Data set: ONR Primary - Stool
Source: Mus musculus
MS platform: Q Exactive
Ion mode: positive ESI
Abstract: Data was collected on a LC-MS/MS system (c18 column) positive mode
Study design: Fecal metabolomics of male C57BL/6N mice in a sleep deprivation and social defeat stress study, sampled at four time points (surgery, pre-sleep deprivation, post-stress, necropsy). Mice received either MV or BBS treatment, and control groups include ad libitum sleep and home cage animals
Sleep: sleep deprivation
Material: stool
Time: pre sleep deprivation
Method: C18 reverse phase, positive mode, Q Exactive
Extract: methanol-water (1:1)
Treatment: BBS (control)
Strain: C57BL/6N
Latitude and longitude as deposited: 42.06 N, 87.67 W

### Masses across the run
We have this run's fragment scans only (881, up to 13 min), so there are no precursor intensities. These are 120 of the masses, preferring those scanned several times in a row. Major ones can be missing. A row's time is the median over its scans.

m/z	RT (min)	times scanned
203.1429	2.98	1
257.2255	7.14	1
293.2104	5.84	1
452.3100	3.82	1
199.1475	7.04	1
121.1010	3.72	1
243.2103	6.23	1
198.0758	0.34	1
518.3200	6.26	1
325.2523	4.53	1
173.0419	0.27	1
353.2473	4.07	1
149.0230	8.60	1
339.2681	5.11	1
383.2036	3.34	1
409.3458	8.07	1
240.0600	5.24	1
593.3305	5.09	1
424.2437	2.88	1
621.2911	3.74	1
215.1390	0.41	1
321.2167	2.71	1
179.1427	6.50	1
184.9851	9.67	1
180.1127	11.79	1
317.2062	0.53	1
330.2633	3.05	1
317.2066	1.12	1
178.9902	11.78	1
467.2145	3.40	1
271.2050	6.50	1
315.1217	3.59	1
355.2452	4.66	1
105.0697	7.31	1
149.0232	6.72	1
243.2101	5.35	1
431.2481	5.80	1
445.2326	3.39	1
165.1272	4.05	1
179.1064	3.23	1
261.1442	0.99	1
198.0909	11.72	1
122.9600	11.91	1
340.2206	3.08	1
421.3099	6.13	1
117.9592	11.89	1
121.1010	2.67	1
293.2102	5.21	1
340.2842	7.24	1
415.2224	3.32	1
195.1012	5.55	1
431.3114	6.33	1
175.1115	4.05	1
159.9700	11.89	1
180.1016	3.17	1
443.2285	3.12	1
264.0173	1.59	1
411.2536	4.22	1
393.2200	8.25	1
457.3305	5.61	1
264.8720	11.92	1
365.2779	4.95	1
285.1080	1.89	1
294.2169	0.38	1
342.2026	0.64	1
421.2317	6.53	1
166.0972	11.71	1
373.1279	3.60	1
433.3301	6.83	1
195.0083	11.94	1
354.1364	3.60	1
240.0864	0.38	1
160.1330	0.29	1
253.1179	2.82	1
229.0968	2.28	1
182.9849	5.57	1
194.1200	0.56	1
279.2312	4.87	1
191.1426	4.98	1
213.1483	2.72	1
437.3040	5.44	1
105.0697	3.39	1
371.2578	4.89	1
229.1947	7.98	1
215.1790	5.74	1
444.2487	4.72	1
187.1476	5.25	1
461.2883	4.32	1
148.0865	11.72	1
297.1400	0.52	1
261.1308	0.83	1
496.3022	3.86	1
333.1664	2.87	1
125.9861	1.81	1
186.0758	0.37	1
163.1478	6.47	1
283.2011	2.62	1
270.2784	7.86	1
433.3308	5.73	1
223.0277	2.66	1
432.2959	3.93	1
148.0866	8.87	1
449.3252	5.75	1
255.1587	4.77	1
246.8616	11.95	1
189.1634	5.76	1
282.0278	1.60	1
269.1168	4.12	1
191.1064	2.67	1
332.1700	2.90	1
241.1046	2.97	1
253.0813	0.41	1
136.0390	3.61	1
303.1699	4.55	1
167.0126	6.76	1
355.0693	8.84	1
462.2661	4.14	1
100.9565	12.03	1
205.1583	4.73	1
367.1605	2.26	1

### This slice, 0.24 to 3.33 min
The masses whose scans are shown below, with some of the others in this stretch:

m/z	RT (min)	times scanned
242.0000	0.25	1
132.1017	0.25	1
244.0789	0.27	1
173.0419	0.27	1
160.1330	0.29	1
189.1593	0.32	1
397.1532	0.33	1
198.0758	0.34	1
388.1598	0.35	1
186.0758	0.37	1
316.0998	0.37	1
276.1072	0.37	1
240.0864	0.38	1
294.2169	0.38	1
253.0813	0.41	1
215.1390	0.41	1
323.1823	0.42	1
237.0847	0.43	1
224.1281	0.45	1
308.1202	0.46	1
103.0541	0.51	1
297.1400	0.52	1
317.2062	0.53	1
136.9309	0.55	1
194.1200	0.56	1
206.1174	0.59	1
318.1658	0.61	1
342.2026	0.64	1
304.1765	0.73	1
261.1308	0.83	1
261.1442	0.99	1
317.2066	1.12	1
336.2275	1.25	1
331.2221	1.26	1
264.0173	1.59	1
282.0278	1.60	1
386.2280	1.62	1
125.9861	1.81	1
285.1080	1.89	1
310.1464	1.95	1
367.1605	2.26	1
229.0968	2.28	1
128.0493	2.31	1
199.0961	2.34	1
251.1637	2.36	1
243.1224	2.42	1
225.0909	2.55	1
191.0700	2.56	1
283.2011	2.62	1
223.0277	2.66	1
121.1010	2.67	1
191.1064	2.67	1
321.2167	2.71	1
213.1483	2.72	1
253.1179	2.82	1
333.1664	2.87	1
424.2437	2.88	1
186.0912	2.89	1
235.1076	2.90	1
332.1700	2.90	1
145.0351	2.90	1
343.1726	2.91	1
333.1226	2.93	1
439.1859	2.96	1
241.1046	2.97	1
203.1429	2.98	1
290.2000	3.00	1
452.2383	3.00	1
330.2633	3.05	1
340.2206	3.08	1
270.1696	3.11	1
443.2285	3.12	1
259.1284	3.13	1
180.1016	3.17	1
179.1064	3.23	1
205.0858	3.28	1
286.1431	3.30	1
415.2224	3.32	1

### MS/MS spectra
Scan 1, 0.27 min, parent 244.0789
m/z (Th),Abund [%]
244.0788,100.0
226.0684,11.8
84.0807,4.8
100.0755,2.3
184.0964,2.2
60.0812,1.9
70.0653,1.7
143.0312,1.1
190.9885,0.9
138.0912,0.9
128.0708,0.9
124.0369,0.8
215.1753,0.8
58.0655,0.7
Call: C8H15NNaO6+; most likely C8H15NO6 as [M+Na]+. No structure assigned. Confidence 0.98. Likely class: Organooxygen compounds.
Peaks:
58.0655 C3H8N+
60.0812 C3H10N+
70.0653 C4H8N+
84.0807 C5H10N+
100.0755 C5H10NO+
124.0369 C4H7NNaO2+
128.0708 C6H10NO2+
143.0312 C4H8NaO4+
226.0684 C8H13NNaO5+
244.0788 C8H15NNaO6+ precursor

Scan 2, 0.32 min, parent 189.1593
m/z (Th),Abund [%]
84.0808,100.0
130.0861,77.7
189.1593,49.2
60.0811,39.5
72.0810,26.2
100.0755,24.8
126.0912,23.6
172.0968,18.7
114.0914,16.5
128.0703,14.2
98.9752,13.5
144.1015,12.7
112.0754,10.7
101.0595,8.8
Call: The ion is C9H21N2O2+. Confidence 1.00.
Peaks:
60.0811 C3H10N+
72.0810 C4H10N+
84.0808 C5H10N+
100.0755 C5H10NO+
101.0595 C5H9O2+
112.0754 C6H10NO+
114.0914 C6H12NO+
126.0912 C7H12NO+
130.0861 C6H12NO2+
144.1015 C7H14NO2+
189.1593 C9H21N2O2+ precursor

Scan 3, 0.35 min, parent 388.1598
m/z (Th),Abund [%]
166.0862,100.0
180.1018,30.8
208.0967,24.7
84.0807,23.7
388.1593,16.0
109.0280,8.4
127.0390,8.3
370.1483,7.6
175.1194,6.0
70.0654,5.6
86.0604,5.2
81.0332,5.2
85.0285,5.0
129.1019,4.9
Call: The ion is C17H26NO9+. Confidence 0.97.
Peaks:
70.0654 C4H8N+
81.0332 C5H5O+
84.0807 C5H10N+
85.0285 C4H5O2+
86.0604 C4H8NO+
109.0280 C6H5O2+
127.0390 C6H7O3+
166.0862 C9H12NO2+
180.1018 C10H14NO2+
208.0967 C11H14NO3+
370.1483 C17H24NO8+
388.1593 C17H26NO9+ precursor

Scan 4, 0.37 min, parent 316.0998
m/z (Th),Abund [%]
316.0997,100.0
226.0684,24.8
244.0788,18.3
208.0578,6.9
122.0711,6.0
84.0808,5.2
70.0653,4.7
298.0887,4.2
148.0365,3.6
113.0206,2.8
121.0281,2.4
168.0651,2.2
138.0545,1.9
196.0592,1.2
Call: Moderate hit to N-Acetylmuramic Acid, C1(O)C(CO)OC(O)C(NC(C)=O)C1OC(C)C(=O)O; C11H19NO8 as [M+Na]+. The formula is firmer than the structure. Belongs to Organic oxygen compounds / Organooxygen compounds.
Peaks:
113.0206 C3H6NaO3+
138.0545 C7H8NO2+
148.0365 C6H7NNaO2+
168.0651 C8H10NO3+
208.0578 C8H11NNaO4+
226.0684 C8H13NNaO5+
244.0788 C8H15NNaO6+
298.0887 C11H17NNaO7+
316.0997 C11H19NNaO8+ precursor

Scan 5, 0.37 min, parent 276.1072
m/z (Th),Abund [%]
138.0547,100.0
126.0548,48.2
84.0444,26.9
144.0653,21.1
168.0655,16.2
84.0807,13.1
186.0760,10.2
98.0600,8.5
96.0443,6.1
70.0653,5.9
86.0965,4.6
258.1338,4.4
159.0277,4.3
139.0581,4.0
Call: The ion is C11H18NO7+. Confidence 1.00. Likely class: Organooxygen compounds.
Peaks:
70.0653 C4H8N+
84.0444 C4H6NO+
84.0807 C5H10N+
86.0965 C5H12N+
96.0443 C5H6NO+
98.0600 C5H8NO+
126.0548 C6H8NO2+
138.0547 C7H8NO2+
144.0653 C6H10NO3+
159.0277 C6H7O5+
168.0655 C8H10NO3+
186.0760 C8H12NO4+

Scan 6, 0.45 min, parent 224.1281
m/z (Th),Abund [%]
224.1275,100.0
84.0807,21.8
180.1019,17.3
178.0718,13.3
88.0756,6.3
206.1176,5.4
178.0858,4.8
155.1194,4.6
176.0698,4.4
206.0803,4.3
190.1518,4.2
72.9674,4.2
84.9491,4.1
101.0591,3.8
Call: Best ion formula, uncertain: C12H18NO3+. Confidence 0.90.
Peaks:
84.0807 C5H10N+
88.0756 C4H10NO+
101.0591 C5H9O2+
176.0698 C10H10NO2+
178.0858 C10H12NO2+
180.1019 C10H14NO2+
206.1176 C12H16NO2+
224.1275 C12H18NO3+ precursor

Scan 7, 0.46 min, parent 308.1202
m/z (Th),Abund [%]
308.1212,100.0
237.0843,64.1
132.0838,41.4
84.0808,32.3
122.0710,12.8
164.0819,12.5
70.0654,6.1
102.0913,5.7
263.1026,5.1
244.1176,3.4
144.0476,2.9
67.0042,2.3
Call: C12H19N3NaO5+; most likely C12H19N3O5 as [M+Na]+. No structure assigned. Confidence 0.96.
Peaks:
70.0654 C4H8N+
84.0808 C5H10N+
102.0913 C5H12NO+
122.0710 C6H8N3+
164.0819 C8H10N3O+
237.0843 C9H14N2NaO4+
244.1176 C11H18NO5+
308.1212 C12H19N3NaO5+ precursor

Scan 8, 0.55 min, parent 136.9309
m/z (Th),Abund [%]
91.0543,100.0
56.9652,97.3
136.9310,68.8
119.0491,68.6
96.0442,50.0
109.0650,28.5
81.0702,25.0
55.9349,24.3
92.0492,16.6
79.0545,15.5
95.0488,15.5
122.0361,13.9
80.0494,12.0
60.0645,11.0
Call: Mass differences fit HPO3 to 56.9652. No formula scored well. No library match.

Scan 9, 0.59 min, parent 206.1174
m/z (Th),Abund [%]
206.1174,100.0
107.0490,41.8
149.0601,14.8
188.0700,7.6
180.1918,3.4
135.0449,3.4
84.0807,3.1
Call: The ion is C12H16NO2+. Confidence 0.99.
Peaks:
84.0807 C5H10N+
107.0490 C7H7O+
149.0601 C9H9O2+
206.1174 C12H16NO2+ precursor

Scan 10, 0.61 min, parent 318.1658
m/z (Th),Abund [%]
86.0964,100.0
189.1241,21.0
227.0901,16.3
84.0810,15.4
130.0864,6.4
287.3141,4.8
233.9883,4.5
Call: C13H24N3O6+; most likely C13H23N3O6 as [M+H]+. No structure assigned. Confidence 0.95.
Peaks:
84.0810 C5H10N+
86.0964 C5H12N+
130.0864 C6H12NO2+
189.1241 C8H17N2O3+
227.0901 C9H13N3O4+•
Ranked candidates for C13H23N3O6 [M+H]+:
gamma-Glu-Leu-Gly, CC(C)CC(NC(=O)CCC(N)C(=O)O)C(=O)NCC(=O)O: 0.17
not listed: 0.83

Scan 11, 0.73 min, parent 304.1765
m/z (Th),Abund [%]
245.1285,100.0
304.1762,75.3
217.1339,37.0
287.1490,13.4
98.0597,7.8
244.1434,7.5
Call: C15H22N5O2+; most likely C15H21N5O2 as [M+H]+. No structure assigned. Confidence 0.98.
Peaks:
98.0597 C5H8NO+
217.1339 C13H17N2O+
244.1434 C14H18N3O+
245.1285 C14H17N2O2+
287.1490 C15H19N4O2+
304.1762 C15H22N5O2+ precursor
Ranked candidates for C15H21N5O2 [M+H]+:
N=C(N)NCCCC1NC(=O)C(Cc2ccccc2)NC1=O: 0.41
not listed: 0.59

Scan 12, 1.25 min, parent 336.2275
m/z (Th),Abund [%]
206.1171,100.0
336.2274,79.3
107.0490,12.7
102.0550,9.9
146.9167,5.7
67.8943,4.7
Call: Best ion formula, uncertain: C18H30N3O3+. Confidence 0.64.
Peaks:
102.0550 C4H8NO2+
107.0490 C7H7O+
206.1171 C12H16NO2+
336.2274 C18H30N3O3+ precursor

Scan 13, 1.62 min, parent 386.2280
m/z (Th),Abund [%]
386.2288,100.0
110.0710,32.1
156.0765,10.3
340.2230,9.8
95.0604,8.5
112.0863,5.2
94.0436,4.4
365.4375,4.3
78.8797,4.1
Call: Best ion formula, uncertain: C18H32N3O6+. Confidence 0.89. Likely class: Carboxylic acids and derivatives.
Peaks:
95.0604 C5H7N2+
110.0710 C5H8N3+
112.0863 C5H10N3+
156.0765 C6H10N3O2+
340.2230 C17H30N3O4+
386.2288 C18H32N3O6+ precursor

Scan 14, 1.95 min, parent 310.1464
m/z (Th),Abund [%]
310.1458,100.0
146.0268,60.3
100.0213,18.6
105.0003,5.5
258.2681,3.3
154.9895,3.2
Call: C16H24NO3S+; most likely C16H23NO3S as [M+H]+. No structure assigned. Confidence 0.98. Likely class: Carboxylic acids and derivatives.
Peaks:
100.0213 C4H6NS+
105.0003 C3H5O2S+
146.0268 C5H8NO2S+
310.1458 C16H24NO3S+ precursor
Ranked candidates for C16H23NO3S [M+H]+:
CCC(C)(C)c1ccc(OCC2NC(C(=O)O)CS2)cc1: 0.16
Cc1ccc(C(C)(C)C)c(OCC2NC(C(=O)O)CS2)c1: 0.04
not listed: 0.80

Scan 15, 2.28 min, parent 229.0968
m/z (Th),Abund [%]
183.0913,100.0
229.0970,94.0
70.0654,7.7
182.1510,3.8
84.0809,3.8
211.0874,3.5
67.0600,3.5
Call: Best ion formula, uncertain: C13H13N2O2+. Confidence 0.76.
Peaks:
70.0654 C4H8N+
183.0913 C12H11N2+
229.0970 C13H13N2O2+ precursor
Ranked candidates for C13H12N2O2 [M+H]+:
CC1=NC(C(=O)O)Cc2c1[nH]c1ccccc21: 0.32
not listed: 0.68

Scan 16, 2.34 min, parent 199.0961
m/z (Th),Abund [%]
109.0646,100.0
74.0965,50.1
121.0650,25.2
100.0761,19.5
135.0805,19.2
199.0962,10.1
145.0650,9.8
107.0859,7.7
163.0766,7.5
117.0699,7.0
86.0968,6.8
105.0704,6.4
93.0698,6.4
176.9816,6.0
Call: The ion is C10H15O4+. Confidence 0.99.
Peaks:
93.0698 C7H9+
105.0704 C8H9+
107.0859 C8H11+
109.0646 C7H9O+
117.0699 C9H9+
121.0650 C8H9O+
135.0805 C9H11O+
145.0650 C10H9O+
199.0962 C10H15O4+ precursor
Ranked candidates for C10H14O4 [M+H]+:
2-(hydroxymethyl)-5-(5-methylfuran-2-yl)oxolan-3-ol, Cc1ccc(C2CC(O)C(CO)O2)o1: 0.22
not listed: 0.78

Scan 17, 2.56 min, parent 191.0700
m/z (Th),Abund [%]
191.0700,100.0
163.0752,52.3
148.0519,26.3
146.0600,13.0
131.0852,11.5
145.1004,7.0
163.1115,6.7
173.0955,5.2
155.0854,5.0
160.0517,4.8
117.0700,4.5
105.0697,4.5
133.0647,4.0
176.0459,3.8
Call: The ion is C11H11O3+. Confidence 1.00. Likely class: Cinnamic acids and derivatives.
Peaks:
105.0697 C8H9+
117.0700 C9H9+
133.0647 C9H9O+
148.0519 C9H8O2+•
163.0752 C10H11O2+
191.0700 C11H11O3+ precursor

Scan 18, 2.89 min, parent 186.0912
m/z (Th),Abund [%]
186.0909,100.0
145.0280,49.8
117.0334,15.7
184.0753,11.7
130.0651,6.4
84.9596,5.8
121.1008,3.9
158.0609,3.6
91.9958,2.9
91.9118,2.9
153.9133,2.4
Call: The ion is C12H12NO+. A better scan would help confirm this.

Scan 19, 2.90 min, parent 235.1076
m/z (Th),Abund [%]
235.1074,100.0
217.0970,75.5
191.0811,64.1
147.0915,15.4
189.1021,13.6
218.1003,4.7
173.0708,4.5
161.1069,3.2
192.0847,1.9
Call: [M+H]+ of C12H14N2O3; best candidate, uncertain: 4-(2-hydroxyethyl)-6,7-dimethyl-1H-quinoxaline-2,3-dione, Cc1cc2[nH]c(=O)c(=O)n(CCO)c2cc1C. Confidence 0.56.
Peaks:
147.0915 C9H11N2+
161.1069 C10H13N2+
173.0708 C10H9N2O+
189.1021 C11H13N2O+
191.0811 C10H11N2O2+
217.0970 C12H13N2O2+
235.1074 C12H15N2O3+ precursor
Ranked candidates for C12H14N2O3 [M+H]+:
4-(2-hydroxyethyl)-6,7-dimethyl-1H-quinoxaline-2,3-dione, Cc1cc2[nH]c(=O)c(=O)n(CCO)c2cc1C: 0.56
not listed: 0.44

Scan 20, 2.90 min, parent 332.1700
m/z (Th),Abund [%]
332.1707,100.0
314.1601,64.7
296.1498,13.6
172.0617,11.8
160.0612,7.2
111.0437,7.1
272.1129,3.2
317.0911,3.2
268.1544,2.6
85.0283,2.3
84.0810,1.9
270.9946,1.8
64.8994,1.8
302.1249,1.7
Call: Level 4: C15H25NO7 | [M+H]+.
Peaks:
111.0437 C6H7O2+
160.0612 C6H10NO4+
272.1129 C12H18NO6+
296.1498 C15H22NO5+
314.1601 C15H24NO6+
332.1707 C15H26NO7+ precursor

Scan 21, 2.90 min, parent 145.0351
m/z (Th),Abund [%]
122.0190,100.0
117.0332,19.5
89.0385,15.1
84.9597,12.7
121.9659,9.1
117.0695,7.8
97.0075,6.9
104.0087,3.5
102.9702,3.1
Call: No formula scored well. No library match.

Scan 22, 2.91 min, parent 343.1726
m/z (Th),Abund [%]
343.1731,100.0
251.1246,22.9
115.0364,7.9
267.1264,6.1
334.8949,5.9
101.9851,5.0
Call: Best ion formula, uncertain: C15H28NaO7+. Confidence 0.66.
Peaks:
115.0364 C3H8NaO3+
251.1246 C12H20NaO4+
343.1731 C15H28NaO7+ precursor

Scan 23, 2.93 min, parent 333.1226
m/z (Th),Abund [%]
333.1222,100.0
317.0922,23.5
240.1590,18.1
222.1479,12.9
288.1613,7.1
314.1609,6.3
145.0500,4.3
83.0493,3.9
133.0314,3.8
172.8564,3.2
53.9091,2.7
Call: Best ion formula, uncertain: C20H17N2O3+. A better scan would help confirm this.

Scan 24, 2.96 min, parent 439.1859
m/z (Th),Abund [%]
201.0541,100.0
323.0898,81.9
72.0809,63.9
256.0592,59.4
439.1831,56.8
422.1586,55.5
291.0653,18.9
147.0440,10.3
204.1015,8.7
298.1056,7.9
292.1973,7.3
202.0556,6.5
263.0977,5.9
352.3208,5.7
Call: Mass differences fit NH3 to 422.1586. Small ions: 72.0809 C4H10N+. Ranked ion formulas (unconfirmed): C16H31N4O8S+, score 0.12. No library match.

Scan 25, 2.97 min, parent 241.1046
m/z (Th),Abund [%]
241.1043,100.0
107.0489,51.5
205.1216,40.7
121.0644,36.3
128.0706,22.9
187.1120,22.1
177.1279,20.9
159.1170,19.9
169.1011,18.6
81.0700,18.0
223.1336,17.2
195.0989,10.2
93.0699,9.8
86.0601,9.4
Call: Best ion formula, uncertain: C10H18NaO5+. This ion alone may not settle the call.

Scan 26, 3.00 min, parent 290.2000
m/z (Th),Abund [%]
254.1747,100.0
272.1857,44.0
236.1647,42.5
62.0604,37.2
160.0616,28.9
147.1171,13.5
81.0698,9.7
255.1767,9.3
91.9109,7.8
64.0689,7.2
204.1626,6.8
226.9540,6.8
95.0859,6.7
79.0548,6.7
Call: Small ions: 95.0859 C7H11+, 81.0698 C6H9+, 79.0548 C6H7+, 62.0604 C2H8NO+. No formula scored well. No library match.

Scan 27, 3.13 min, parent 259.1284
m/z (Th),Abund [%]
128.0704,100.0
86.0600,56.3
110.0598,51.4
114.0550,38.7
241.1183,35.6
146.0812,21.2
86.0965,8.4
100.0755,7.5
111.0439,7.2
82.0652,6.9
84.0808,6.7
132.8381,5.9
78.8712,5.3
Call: The ion is C11H19N2O5+. Confidence 1.00. Likely class: Carboxylic acids and derivatives.
Peaks:
82.0652 C5H8N+
84.0808 C5H10N+
86.0600 C4H8NO+
86.0965 C5H12N+
100.0755 C5H10NO+
110.0598 C6H8NO+
111.0439 C6H7O2+
114.0550 C5H8NO2+
128.0704 C6H10NO2+
146.0812 C6H12NO3+
241.1183 C11H17N2O4+

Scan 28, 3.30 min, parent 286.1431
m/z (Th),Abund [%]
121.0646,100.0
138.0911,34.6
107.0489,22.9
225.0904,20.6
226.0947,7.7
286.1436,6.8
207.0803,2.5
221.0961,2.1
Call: Likely 3-(4-hydroxyphenyl)-N-[2-(4-hydroxyphenyl)ethyl]propanamide, O=C(CCc1ccc(O)cc1)NCCc1ccc(O)cc1 (C17H19NO3, [M+H]+). Confidence 0.72. Likely class: Phenols.
Peaks:
107.0489 C7H7O+ hydroxybenzyl
121.0646 C8H9O+
138.0911 C8H12NO+
225.0904 C15H13O2+
286.1436 C17H20NO3+ precursor
Ranked candidates for C17H19NO3 [M+H]+:
3-(4-hydroxyphenyl)-N-[2-(4-hydroxyphenyl)ethyl]propanamide, O=C(CCc1ccc(O)cc1)NCCc1ccc(O)cc1: 0.72
not listed: 0.28

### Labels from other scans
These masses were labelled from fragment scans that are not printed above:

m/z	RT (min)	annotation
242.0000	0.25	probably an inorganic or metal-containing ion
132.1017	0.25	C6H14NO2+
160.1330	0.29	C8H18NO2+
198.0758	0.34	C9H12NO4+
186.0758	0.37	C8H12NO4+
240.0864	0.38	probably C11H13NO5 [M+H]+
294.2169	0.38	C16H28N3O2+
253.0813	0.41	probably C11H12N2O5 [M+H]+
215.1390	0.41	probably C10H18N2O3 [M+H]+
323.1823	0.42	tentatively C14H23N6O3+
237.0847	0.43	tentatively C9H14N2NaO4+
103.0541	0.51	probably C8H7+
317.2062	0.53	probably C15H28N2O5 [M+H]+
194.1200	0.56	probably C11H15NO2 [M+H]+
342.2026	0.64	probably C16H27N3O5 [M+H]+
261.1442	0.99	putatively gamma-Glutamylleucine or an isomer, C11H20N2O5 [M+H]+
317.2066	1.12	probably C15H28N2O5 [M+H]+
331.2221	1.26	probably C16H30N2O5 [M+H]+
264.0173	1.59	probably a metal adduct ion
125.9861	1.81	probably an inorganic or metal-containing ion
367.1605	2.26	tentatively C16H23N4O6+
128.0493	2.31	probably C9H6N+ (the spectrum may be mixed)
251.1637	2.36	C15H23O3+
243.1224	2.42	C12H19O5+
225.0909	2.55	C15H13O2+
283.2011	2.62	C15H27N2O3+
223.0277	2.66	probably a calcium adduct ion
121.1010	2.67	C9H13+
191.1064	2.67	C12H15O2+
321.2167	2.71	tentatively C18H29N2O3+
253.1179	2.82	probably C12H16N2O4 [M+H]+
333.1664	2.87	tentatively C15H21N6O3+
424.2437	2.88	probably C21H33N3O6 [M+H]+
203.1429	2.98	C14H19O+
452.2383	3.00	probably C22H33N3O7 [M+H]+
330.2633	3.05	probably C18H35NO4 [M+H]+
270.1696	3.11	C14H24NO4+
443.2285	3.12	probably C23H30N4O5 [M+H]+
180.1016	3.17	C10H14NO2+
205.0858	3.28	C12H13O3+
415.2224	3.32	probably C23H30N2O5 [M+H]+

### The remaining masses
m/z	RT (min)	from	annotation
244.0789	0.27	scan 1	probably C8H15NO6 [M+Na]+
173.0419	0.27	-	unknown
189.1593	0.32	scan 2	C9H21N2O2+
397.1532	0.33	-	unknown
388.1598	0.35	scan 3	C17H26NO9+
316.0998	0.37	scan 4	tentatively N-Acetylmuramic Acid or an isomer, C11H19NO8 [M+Na]+
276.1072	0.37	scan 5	C11H18NO7+
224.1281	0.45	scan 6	tentatively C12H18NO3+
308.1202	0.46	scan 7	probably C12H19N3O5 [M+Na]+
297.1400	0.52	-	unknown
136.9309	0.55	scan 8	unknown
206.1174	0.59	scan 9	C12H16NO2+
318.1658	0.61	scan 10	probably C13H23N3O6 [M+H]+
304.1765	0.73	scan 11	probably C15H21N5O2 [M+H]+
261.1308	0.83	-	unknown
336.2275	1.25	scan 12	tentatively C18H30N3O3+
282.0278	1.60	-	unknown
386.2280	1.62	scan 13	tentatively C18H32N3O6+
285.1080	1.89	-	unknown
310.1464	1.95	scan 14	probably C16H23NO3S [M+H]+
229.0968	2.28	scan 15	tentatively C13H13N2O2+
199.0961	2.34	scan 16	C10H15O4+
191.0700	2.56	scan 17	C11H11O3+
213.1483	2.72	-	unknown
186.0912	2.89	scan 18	probably C12H12NO+
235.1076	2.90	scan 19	tentatively 4-(2-hydroxyethyl)-6,7-dimethyl-1H-quinoxaline-2,3-dione, C12H14N2O3 [M+H]+
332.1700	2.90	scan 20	probably C15H25NO7 [M+H]+
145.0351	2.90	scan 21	unknown
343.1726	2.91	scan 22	tentatively C15H28NaO7+
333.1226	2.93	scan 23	tentatively C20H17N2O3+
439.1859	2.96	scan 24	unknown
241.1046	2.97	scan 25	tentatively C10H18NaO5+
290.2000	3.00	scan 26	unknown
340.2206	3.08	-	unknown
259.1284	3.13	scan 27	C11H19N2O5+
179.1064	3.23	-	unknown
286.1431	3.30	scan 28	likely 3-(4-hydroxyphenyl)-N-[2-(4-hydroxyphenyl)ethyl]propanamide, C17H19NO3 [M+H]+